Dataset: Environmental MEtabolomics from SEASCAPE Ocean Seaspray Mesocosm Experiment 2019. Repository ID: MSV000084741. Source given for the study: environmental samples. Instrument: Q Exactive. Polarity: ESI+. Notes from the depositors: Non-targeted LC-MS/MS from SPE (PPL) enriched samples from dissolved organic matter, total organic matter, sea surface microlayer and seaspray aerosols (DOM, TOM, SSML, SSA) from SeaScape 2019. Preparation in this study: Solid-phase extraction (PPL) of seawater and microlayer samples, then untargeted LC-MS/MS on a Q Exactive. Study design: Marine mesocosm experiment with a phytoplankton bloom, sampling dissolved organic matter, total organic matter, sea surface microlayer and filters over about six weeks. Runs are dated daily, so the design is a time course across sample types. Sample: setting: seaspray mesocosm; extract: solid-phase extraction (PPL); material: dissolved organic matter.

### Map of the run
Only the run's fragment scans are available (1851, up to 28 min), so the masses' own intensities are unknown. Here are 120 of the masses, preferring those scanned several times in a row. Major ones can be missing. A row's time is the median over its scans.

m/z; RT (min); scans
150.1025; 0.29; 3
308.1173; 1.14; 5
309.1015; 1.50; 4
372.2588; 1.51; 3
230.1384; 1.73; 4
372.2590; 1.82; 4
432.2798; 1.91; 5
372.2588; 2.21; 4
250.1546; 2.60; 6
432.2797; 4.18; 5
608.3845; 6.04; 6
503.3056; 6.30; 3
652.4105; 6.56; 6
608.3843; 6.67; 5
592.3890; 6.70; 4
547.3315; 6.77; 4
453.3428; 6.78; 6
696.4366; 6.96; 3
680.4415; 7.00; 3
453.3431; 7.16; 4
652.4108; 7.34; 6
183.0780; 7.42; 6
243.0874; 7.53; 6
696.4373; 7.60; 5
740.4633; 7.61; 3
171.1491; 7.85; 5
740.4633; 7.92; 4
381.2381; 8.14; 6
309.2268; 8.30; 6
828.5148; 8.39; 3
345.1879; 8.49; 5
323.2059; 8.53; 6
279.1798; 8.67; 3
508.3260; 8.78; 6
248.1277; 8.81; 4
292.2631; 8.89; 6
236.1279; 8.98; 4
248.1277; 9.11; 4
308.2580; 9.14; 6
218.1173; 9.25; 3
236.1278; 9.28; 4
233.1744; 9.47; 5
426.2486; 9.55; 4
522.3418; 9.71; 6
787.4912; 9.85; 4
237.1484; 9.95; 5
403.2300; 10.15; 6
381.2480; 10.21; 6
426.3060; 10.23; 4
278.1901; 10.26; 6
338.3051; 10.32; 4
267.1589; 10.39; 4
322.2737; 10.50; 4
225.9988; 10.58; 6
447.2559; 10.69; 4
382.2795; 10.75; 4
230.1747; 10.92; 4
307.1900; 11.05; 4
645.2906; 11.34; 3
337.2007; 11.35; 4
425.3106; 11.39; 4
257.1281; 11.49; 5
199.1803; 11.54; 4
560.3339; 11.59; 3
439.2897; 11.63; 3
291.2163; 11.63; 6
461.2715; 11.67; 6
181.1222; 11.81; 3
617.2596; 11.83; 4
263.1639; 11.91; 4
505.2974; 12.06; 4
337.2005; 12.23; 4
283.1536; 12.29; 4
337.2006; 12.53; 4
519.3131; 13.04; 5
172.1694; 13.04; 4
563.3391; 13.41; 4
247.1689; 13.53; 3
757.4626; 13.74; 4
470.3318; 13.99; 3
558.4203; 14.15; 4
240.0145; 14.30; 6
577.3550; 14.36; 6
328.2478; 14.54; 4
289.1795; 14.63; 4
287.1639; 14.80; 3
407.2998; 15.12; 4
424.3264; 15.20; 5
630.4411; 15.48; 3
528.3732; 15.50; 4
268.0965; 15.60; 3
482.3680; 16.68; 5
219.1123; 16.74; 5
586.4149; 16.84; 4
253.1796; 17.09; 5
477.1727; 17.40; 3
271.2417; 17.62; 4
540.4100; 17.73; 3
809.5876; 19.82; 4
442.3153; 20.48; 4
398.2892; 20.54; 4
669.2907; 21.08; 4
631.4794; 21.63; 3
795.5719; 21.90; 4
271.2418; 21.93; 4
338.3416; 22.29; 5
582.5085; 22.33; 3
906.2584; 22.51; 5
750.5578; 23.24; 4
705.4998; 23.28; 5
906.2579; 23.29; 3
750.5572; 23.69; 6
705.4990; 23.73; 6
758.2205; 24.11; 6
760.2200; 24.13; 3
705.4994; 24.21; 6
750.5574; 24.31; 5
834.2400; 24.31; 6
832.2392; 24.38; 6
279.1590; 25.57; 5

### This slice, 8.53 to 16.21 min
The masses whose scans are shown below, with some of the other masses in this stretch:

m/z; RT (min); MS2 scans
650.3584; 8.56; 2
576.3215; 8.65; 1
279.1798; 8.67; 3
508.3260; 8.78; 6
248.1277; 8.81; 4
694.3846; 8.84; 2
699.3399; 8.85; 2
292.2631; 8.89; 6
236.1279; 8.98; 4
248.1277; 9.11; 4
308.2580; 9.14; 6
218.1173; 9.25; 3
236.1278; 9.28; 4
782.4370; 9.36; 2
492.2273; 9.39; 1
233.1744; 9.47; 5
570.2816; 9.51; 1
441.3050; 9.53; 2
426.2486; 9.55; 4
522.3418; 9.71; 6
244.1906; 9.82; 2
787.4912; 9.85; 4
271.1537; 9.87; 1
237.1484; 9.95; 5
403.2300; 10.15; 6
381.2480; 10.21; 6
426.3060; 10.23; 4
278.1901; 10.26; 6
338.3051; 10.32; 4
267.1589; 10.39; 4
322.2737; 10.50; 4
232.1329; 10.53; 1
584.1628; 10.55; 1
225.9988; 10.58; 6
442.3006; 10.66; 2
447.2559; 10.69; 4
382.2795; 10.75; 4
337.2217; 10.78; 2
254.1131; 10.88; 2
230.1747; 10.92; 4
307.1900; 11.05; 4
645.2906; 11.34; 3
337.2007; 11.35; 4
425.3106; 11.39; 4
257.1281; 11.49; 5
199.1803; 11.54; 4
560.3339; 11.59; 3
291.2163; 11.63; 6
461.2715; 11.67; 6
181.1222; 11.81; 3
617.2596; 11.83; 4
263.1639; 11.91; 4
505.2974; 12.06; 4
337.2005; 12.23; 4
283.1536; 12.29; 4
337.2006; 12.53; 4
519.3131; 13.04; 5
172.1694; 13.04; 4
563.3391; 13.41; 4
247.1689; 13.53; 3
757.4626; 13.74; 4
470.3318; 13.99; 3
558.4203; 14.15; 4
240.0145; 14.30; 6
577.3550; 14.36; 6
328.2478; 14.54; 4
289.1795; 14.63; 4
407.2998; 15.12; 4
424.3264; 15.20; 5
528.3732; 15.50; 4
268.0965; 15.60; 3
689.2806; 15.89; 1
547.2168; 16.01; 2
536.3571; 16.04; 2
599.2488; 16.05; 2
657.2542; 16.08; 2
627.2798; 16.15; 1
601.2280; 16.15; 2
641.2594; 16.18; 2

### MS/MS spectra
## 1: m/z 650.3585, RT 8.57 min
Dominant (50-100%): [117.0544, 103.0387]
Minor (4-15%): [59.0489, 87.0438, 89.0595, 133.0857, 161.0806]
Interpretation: [M+NH4]+ of C27H52O16, probably COC(=O)COCCOCCOCCOCCOCCOCCOCCOCCOCCOCCOCCOCC(=O)O. Likely class: Carboxylic acids and derivatives.
Ranked candidates for C27H52O16 [M+NH4]+:
71% COC(=O)COCCOCCOCCOCCOCCOCCOCCOCCOCCOCCOCCOCC(=O)O
29% not listed
Fragment ions:
m/z 161.0806 C7H13O4+ (piece *CCOCCOCC(=O)OC)
m/z 133.0857 C6H13O3+
m/z 117.0544 C5H9O3+ (piece *CCOCC(=O)OC)
m/z 103.0387 C4H7O3+
m/z 89.0595 C4H9O2+
m/z 87.0438 C4H7O2+
m/z 59.0489 C3H7O+

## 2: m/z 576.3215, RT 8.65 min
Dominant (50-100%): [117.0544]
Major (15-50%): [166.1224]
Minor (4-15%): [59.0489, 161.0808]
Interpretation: Tentatively COC(=O)COCCOCCOCCOCCOCCOCCOCCOCCOCCOCC(=O)OC (C24H46O14, [M+NH4]+). Likely class: Carboxylic acids and derivatives.
Ranked candidates for C24H46O14 [M+NH4]+:
57% COC(=O)COCCOCCOCCOCCOCCOCCOCCOCCOCCOCC(=O)OC
8% O=C(O)CCOCCOCCOCCOCCOCCOCCOCCOCCOCCOCCC(=O)O
35% not listed
Fragment ions:
m/z 166.1224 C10H16NO+
m/z 161.0808 C7H13O4+
m/z 117.0544 C5H9O3+
m/z 59.0489 C3H7O+

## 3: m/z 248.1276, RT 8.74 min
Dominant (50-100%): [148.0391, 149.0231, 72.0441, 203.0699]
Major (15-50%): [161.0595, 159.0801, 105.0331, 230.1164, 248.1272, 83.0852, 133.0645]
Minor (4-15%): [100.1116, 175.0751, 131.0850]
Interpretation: Tentatively 2-(cyclohexylcarbamoyl)benzoic acid, O=C(O)c1ccccc1C(=O)NC1CCCCC1 (C14H17NO3, [M+H]+).
Ranked candidates for C14H17NO3 [M+H]+:
63% 2-(cyclohexylcarbamoyl)benzoic acid, O=C(O)c1ccccc1C(=O)NC1CCCCC1
37% not listed
Fragment ions:
m/z 248.1272 C14H18NO3+ (precursor)
m/z 230.1164 C14H16NO2+
m/z 203.0699 C12H11O3+
m/z 175.0751 C11H11O2+
m/z 161.0595 C10H9O2+
m/z 159.0801 C11H11O+
m/z 149.0231 C8H5O3+
m/z 148.0391 C8H6NO2+
m/z 133.0645 C9H9O+
m/z 131.0850 C10H11+
m/z 105.0331 C7H5O+
m/z 100.1116 C6H14N+
m/z 83.0852 C6H11+
m/z 72.0441 C3H6NO+

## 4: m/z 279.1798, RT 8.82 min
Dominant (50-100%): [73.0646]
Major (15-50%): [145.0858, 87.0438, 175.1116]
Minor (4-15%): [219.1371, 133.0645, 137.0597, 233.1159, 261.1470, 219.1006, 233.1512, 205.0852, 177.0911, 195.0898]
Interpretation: Ion C13H27O6+, likely [M+H]+ of C13H26O6; structure open.
Fragment ions:
m/z 177.0911 C11H13O2+
m/z 175.1116 C12H15O+
m/z 145.0858 C7H13O3+
m/z 137.0597 C8H9O2+
m/z 133.0645 C9H9O+
m/z 87.0438 C4H7O2+
m/z 73.0646 C4H9O+

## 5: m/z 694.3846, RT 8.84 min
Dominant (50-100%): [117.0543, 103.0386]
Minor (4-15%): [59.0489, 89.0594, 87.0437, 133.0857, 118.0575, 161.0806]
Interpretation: Tentatively COC(=O)COCCOCCOCCOCCOCCOCCOCCOCCOCCOCCOCCOCCOCC(=O)O (C29H56O17, [M+NH4]+). Likely class: Carboxylic acids and derivatives.
Ranked candidates for C29H56O17 [M+NH4]+:
62% COC(=O)COCCOCCOCCOCCOCCOCCOCCOCCOCCOCCOCCOCCOCC(=O)O
38% not listed
Fragment ions:
m/z 161.0806 C7H13O4+
m/z 133.0857 C6H13O3+
m/z 117.0543 C5H9O3+
m/z 103.0386 C4H7O3+
m/z 89.0594 C4H9O2+
m/z 87.0437 C4H7O2+
m/z 59.0489 C3H7O+

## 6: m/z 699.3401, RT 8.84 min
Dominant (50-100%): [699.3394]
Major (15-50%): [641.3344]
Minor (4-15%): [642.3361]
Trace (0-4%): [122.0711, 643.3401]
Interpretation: Comes out with scan 5, and together they fit one molecule, C29H56O17, as [M+NH4]+ there and [M+Na]+ here. So this ion is probably C29H56NaO17+.
Ranked candidates for C29H56O17 [M+Na]+:
32% COC(=O)COCCOCCOCCOCCOCCOCCOCCOCCOCCOCCOCCOCCOCC(=O)O
68% not listed
Fragment ions:
m/z 699.3394 C29H56NaO17+ (precursor)
m/z 641.3344 C27H54NaO15+

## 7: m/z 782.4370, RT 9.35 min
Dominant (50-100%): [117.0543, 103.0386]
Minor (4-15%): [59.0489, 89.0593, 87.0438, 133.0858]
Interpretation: Tentatively COC(=O)COCCOCCOCCOCCOCCOCCOCCOCCOCCOCCOCCOCCOCCOCCOCC(=O)O (C33H64O19, [M+NH4]+). Likely class: Carboxylic acids and derivatives.
Ranked candidates for C33H64O19 [M+NH4]+:
66% COC(=O)COCCOCCOCCOCCOCCOCCOCCOCCOCCOCCOCCOCCOCCOCCOCC(=O)O
34% not listed
Fragment ions:
m/z 133.0858 C6H13O3+
m/z 117.0543 C5H9O3+
m/z 103.0386 C4H7O3+
m/z 89.0593 C4H9O2+
m/z 87.0438 C4H7O2+
m/z 59.0489 C3H7O+

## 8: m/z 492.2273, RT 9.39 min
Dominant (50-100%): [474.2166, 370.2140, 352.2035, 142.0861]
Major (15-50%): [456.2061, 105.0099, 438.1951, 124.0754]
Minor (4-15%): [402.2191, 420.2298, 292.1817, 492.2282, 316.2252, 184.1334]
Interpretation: Neutral losses: H2O to 474.2166, 2 H2O to 456.2061, 3 H2O to 438.1951. Small ions: 142.0861 C7H12NO2+, 124.0754 C7H10NO+. Formula candidates: C28H36ClNNaO3+, score 0.09. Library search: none.

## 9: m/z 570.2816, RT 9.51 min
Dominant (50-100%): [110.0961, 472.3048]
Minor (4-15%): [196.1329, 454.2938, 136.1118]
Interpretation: Neutral losses: H3PO4 to 472.3048. Small ions: 136.1118 C9H14N+, 110.0961 C7H12N+. Formula candidates: C30H45KNO7+, score 0.10. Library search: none.

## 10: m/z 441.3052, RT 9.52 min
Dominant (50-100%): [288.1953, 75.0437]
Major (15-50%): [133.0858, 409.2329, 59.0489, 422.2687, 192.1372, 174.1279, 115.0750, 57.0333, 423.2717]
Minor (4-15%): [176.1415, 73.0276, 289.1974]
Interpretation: Ion C21H45O9+, likely [M+H]+ of C21H44O9; structure open.

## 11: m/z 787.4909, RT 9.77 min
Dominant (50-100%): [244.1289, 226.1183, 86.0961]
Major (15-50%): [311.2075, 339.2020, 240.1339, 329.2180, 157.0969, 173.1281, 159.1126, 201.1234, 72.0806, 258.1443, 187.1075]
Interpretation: Ion C36H67N8O11+, likely [M+H]+ of C36H66N8O11; structure open. Likely class: Carboxylic acids and derivatives.
Fragment ions:
m/z 311.2075 C15H27N4O3+
m/z 258.1443 C11H20N3O4+
m/z 244.1289 C10H18N3O4+
m/z 240.1339 C11H18N3O3+
m/z 226.1183 C10H16N3O3+
m/z 201.1234 C9H17N2O3+
m/z 187.1075 C8H15N2O3+
m/z 173.1281 C8H17N2O2+
m/z 159.1126 C7H15N2O2+
m/z 157.0969 C7H13N2O2+
m/z 86.0961 C5H12N+
m/z 72.0806 C4H10N+

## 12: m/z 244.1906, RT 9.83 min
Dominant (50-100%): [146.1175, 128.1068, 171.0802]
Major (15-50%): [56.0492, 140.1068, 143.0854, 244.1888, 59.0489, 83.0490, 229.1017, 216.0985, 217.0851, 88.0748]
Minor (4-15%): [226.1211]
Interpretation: Ion formula probably C13H26NO3+.
Ranked candidates for C13H25NO3 [M+H]+:
24% CC(C)(O)CON1C(C)(C)CC(=O)CC1(C)C
14% 7-(hexanoylamino)heptanoic acid, CCCCCC(=O)NCCCCCCC(=O)O
62% not listed
Fragment ions:
m/z 244.1888 C13H26NO3+ (precursor)
m/z 146.1175 C7H16NO2+
m/z 140.1068 C8H14NO+
m/z 128.1068 C7H14NO+
m/z 88.0748 C4H10NO+
m/z 83.0490 C5H7O+
m/z 59.0489 C3H7O+
m/z 56.0492 C3H6N+

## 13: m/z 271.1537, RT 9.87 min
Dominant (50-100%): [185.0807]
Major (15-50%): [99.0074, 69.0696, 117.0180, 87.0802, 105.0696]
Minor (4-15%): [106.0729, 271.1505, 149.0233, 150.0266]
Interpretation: Ion formula probably C14H23O5+.
Fragment ions:
m/z 271.1505 C14H23O5+ (precursor)
m/z 185.0807 C9H13O4+
m/z 149.0233 C8H5O3+
m/z 117.0180 C4H5O4+
m/z 105.0696 C8H9+
m/z 99.0074 C4H3O3+
m/z 87.0802 C5H11O+
m/z 69.0696 C5H9+

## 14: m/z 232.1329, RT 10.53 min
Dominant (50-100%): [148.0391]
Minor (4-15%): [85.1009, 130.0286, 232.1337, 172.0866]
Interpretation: Ion C14H18NO2+, likely [M+H]+ of C14H17NO2; structure open.
Fragment ions:
m/z 232.1337 C14H18NO2+ (precursor)
m/z 148.0391 C8H6NO2+
m/z 85.1009 C6H13+

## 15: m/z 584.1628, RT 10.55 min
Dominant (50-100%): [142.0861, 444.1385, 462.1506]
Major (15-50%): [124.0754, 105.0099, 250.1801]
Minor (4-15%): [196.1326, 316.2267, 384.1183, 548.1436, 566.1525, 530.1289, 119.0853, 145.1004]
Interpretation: Neutral losses: H2O to 566.1525. Small ions: 145.1004 C11H13+, 142.0861 C7H12NO2+, 124.0754 C7H10NO+, 119.0853 C9H11+. No formula scored well. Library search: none.

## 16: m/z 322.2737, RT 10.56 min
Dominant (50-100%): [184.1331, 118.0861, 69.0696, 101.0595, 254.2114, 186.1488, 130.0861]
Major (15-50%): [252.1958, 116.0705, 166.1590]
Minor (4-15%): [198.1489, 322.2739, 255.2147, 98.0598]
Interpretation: Ion C20H36NO2+, likely [M+H]+ of C20H35NO2; structure open.
Fragment ions:
m/z 322.2739 C20H36NO2+ (precursor)
m/z 254.2114 C15H28NO2+
m/z 252.1958 C15H26NO2+
m/z 198.1489 C11H20NO2+
m/z 186.1488 C10H20NO2+
m/z 184.1331 C10H18NO2+
m/z 166.1590 C11H20N+
m/z 130.0861 C6H12NO2+
m/z 118.0861 C5H12NO2+
m/z 116.0705 C5H10NO2+
m/z 101.0595 C5H9O2+
m/z 98.0598 C5H8NO+
m/z 69.0696 C5H9+

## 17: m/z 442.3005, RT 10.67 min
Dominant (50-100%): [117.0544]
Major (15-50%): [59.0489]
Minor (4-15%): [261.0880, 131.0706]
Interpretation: Ion C20H44NO9+, likely [M+NH4]+ of C20H40O9; structure open.
Ranked candidates for C20H40O9 [M+NH4]+:
29% CCC(C)COCCOCCOCCOCCOCCOCCOCC(=O)OC
24% COCCOCCOCCOCCOCCOCCOCCC(=O)OC(C)(C)C
5% CCCCCOCCOCCOCCOCCOCCOCCOCC(=O)OC
42% not listed
Fragment ions:
m/z 131.0706 C6H11O3+
m/z 117.0544 C5H9O3+
m/z 59.0489 C3H7O+

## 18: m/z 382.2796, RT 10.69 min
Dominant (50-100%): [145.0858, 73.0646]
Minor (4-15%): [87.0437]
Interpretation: Ion C18H40NO7+, likely [M+NH4]+ of C18H36O7; structure open.
Fragment ions:
m/z 145.0858 C7H13O3+
m/z 87.0437 C4H7O2+
m/z 73.0646 C4H9O+

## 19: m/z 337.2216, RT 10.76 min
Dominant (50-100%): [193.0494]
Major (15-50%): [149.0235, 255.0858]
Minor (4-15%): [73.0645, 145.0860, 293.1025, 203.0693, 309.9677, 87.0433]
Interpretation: The ion is C16H33O7+. This scan alone may not settle the call. Some main peaks are unassigned, so the spectrum may be mixed.

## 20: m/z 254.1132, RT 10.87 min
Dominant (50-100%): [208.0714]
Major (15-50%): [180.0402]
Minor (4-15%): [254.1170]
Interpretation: Ion C11H16N3O4+, likely [M+H]+ of C11H15N3O4; structure open.
Ranked candidates for C11H15N3O4 [M+H]+:
6% diethyl 2-[(1H-pyrazol-5-ylamino)methylidene]propanedioate, CCOC(=O)C(=CNc1ccn[nH]1)C(=O)OCC
5% diethyl 2,6-diaminopyridine-3,5-dicarboxylate, CCOC(=O)c1cc(C(=O)OCC)c(N)nc1N
89% not listed
Fragment ions:
m/z 208.0714 C9H10N3O3+
m/z 180.0402 C7H6N3O3+

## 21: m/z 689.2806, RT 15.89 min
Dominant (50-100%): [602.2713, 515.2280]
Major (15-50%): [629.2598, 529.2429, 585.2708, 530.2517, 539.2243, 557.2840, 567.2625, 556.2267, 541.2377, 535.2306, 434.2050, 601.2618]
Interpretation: Ion C36H41N4O10+, likely [M+H]+ of C36H40N4O10; structure open.
Fragment ions:
m/z 629.2598 C34H37N4O8+
m/z 567.2625 C35H37NO6+•
m/z 556.2267 C28H34N3O9+
m/z 539.2243 C28H33N3O8+•
m/z 530.2517 C32H36NO6+
m/z 434.2050 C22H30N2O7+•

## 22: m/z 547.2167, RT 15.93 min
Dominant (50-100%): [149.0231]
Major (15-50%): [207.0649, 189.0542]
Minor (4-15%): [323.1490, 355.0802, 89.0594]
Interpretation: Ion formula probably C28H35O11+.
Fragment ions:
m/z 355.0802 C19H15O7+
m/z 323.1490 C17H23O6+
m/z 207.0649 C11H11O4+
m/z 189.0542 C11H9O3+
m/z 149.0231 C8H5O3+
m/z 89.0594 C4H9O2+

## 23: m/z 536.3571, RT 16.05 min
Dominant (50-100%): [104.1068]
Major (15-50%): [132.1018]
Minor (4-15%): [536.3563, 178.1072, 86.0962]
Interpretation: Formula candidates: C30H50NO7+, score 0.85. Under C30H50NO7+: peaks explained: 178.1072 C7H16NO4+, 132.1018 C6H14NO2+, 104.1068 C5H14NO+, 86.0962 C5H12N+. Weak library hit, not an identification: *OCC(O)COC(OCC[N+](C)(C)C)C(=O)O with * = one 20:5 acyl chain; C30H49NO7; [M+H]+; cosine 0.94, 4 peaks.

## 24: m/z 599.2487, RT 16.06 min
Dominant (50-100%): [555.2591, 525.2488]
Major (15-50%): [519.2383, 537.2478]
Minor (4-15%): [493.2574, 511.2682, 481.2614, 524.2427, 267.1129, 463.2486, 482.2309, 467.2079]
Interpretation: Ion C33H35N4O7+, likely [M+H]+ of C33H34N4O7; structure open. Likely class: Tetrapyrroles and derivatives.
Fragment ions:
m/z 555.2591 C32H35N4O5+
m/z 537.2478 C32H33N4O4+
m/z 525.2488 C31H33N4O4+
m/z 511.2682 C31H35N4O3+
m/z 493.2574 C31H33N4O2+
m/z 482.2309 C31H32NO4+
m/z 467.2079 C28H27N4O3+
m/z 267.1129 C16H15N2O2+

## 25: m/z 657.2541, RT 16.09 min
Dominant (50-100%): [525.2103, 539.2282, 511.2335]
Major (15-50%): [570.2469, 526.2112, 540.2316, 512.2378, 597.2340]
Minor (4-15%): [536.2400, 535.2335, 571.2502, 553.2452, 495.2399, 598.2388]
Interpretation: Ion formula probably C32H42NaO13+. This scan alone may not settle the call.
Fragment ions:
m/z 597.2340 C32H37O11+
m/z 570.2469 C31H38O10+•
m/z 539.2282 C30H35O9+
m/z 536.2400 C31H36O8+•

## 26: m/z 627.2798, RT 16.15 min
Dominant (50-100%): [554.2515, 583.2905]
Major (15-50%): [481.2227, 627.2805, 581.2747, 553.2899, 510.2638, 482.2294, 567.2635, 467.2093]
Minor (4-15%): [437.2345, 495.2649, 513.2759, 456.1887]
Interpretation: Ion C35H39N4O7+, likely [M+H]+ of C35H38N4O7; structure open.
Fragment ions:
m/z 627.2805 C35H39N4O7+ (precursor)
m/z 583.2905 C34H39N4O5+
m/z 581.2747 C34H37N4O5+
m/z 513.2759 C32H37N2O4+
m/z 510.2638 C33H36NO4+
m/z 495.2649 C32H35N2O3+
m/z 481.2227 C29H29N4O3+
m/z 467.2093 C33H27N2O+
m/z 456.1887 C24H28N2O7+•

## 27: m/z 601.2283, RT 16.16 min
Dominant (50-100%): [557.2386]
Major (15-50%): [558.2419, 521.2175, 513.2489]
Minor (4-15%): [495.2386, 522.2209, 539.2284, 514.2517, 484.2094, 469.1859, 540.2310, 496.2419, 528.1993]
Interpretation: Ion C32H33N4O8+, likely [M+H]+ of C32H32N4O8; structure open.
Fragment ions:
m/z 557.2386 C31H33N4O6+
m/z 539.2284 C31H31N4O5+
m/z 513.2489 C30H33N4O4+
m/z 495.2386 C30H31N4O3+
m/z 469.1859 C27H25N4O4+

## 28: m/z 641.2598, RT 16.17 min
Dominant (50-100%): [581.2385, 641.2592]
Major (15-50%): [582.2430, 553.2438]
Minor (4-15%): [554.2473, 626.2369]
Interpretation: Ion C35H37N4O8+, likely [M+H]+ of C35H36N4O8; structure open. Likely class: Tetrapyrroles and derivatives.
Fragment ions:
m/z 641.2592 C35H37N4O8+ (precursor)
m/z 581.2385 C33H33N4O6+
m/z 553.2438 C32H33N4O5+

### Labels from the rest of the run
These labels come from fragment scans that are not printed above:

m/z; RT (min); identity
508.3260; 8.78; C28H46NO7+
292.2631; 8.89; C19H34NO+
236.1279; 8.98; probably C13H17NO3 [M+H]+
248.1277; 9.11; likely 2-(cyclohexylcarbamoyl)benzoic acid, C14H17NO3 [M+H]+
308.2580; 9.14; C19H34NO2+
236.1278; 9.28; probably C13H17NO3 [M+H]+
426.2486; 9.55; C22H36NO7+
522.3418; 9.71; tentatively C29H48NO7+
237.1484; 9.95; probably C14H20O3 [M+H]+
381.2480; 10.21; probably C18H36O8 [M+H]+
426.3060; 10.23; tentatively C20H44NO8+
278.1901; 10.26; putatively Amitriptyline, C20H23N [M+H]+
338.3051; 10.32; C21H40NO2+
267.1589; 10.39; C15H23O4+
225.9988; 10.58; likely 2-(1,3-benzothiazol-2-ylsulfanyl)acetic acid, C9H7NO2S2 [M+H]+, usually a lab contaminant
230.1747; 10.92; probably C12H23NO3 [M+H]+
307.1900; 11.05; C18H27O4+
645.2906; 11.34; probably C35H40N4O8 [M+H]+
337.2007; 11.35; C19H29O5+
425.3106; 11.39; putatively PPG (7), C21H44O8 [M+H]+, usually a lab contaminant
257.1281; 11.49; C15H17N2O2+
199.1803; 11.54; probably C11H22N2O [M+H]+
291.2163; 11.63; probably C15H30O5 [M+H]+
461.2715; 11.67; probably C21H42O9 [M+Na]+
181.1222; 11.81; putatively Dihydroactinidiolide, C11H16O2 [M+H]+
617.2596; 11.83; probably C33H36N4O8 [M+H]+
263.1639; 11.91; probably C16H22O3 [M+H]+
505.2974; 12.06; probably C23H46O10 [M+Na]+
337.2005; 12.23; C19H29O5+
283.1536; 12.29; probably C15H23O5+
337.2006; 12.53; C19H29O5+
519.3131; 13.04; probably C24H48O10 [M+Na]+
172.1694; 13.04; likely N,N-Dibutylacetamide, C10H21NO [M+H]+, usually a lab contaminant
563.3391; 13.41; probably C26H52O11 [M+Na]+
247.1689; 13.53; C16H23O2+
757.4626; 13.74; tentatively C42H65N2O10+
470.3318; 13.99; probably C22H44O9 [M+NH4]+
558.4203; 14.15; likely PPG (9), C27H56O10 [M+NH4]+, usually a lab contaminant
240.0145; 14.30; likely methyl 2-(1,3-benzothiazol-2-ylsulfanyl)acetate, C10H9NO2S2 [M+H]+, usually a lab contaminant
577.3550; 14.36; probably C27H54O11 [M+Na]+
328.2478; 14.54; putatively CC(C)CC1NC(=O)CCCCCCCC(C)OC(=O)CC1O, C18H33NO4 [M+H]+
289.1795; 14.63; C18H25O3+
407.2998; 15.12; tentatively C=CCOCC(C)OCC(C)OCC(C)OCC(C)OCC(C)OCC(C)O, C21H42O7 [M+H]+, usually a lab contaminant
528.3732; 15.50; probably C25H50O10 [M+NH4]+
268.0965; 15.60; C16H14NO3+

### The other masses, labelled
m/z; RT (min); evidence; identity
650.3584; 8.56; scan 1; likely COC(=O)COCCOCCOCCOCCOCCOCCOCCOCCOCCOCCOCCOCC(=O)O, C27H52O16 [M+NH4]+, usually a lab contaminant
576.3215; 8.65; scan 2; tentatively COC(=O)COCCOCCOCCOCCOCCOCCOCCOCCOCCOCC(=O)OC, C24H46O14 [M+NH4]+, usually a lab contaminant
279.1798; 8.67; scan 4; probably C13H26O6 [M+H]+
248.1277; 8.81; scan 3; tentatively 2-(cyclohexylcarbamoyl)benzoic acid, C14H17NO3 [M+H]+
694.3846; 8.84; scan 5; tentatively COC(=O)COCCOCCOCCOCCOCCOCCOCCOCCOCCOCCOCCOCCOCC(=O)O, C29H56O17 [M+NH4]+, usually a lab contaminant
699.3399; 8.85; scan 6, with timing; probably [M+Na]+ of the molecule that gives 694.3846 (C29H56O17), usually a lab contaminant
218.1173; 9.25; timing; probably [M+H-H2O]+ of the molecule that gives 236.1278 (C13H17NO3)
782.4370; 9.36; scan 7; tentatively COC(=O)COCCOCCOCCOCCOCCOCCOCCOCCOCCOCCOCCOCCOCCOCCOCC(=O)O, C33H64O19 [M+NH4]+, usually a lab contaminant
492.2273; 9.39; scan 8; unknown
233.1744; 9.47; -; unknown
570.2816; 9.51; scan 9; unknown
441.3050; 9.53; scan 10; probably C21H44O9 [M+H]+
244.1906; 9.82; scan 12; tentatively C13H26NO3+
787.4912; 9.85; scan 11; probably C36H66N8O11 [M+H]+
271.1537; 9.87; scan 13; tentatively C14H23O5+
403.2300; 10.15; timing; probably [M+Na]+ of the molecule that gives 381.2480 (C18H36O8)
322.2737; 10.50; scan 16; probably C20H35NO2 [M+H]+
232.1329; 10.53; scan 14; probably C14H17NO2 [M+H]+
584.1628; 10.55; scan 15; unknown
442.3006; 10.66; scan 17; probably C20H40O9 [M+NH4]+
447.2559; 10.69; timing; probably [M+Na]+ of the molecule that gives 442.3006 (C20H40O9)
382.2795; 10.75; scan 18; probably C18H36O7 [M+NH4]+
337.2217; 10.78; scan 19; probably C16H33O7+ (the spectrum may be mixed)
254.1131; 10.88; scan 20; probably C11H15N3O4 [M+H]+
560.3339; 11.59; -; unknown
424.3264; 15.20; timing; probably [M+NH4]+ of the molecule that gives 407.2998 (tentatively C=CCOCC(C)OCC(C)OCC(C)OCC(C)OCC(C)OCC(C)O), usually a lab contaminant
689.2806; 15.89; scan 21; probably C36H40N4O10 [M+H]+
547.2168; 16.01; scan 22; tentatively C28H35O11+
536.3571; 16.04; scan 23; unknown
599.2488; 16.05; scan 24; probably C33H34N4O7 [M+H]+
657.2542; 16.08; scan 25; tentatively C32H42NaO13+
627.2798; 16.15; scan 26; probably C35H38N4O7 [M+H]+
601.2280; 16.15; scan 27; probably C32H32N4O8 [M+H]+
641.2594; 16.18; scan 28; probably C35H36N4O8 [M+H]+

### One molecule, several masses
- At 8.84 min, 2 masses probably come from one molecule, tentatively COC(=O)COCCOCCOCCOCCOCCOCCOCCOCCOCCOCCOCCOCCOCC(=O)O (C29H56O17), usually a lab contaminant: 694.3846 [M+NH4]+ and 699.3399 [M+Na]+.
- At 9.28 min, 2 masses probably come from one molecule, C13H17NO3: 236.1278 [M+H]+ and 218.1173 [M+H-H2O]+.
- At 10.21 min, 2 masses probably come from one molecule, C18H36O8: 381.2480 [M+H]+ and 403.2300 [M+Na]+.
- At 10.66 min, 2 masses probably come from one molecule, C20H40O9: 442.3006 [M+NH4]+ and 447.2559 [M+Na]+.
- At 15.12 min, 2 masses probably come from one molecule, tentatively C=CCOCC(C)OCC(C)OCC(C)OCC(C)OCC(C)OCC(C)O (C21H42O7), usually a lab contaminant: 407.2998 [M+H]+ and 424.3264 [M+NH4]+.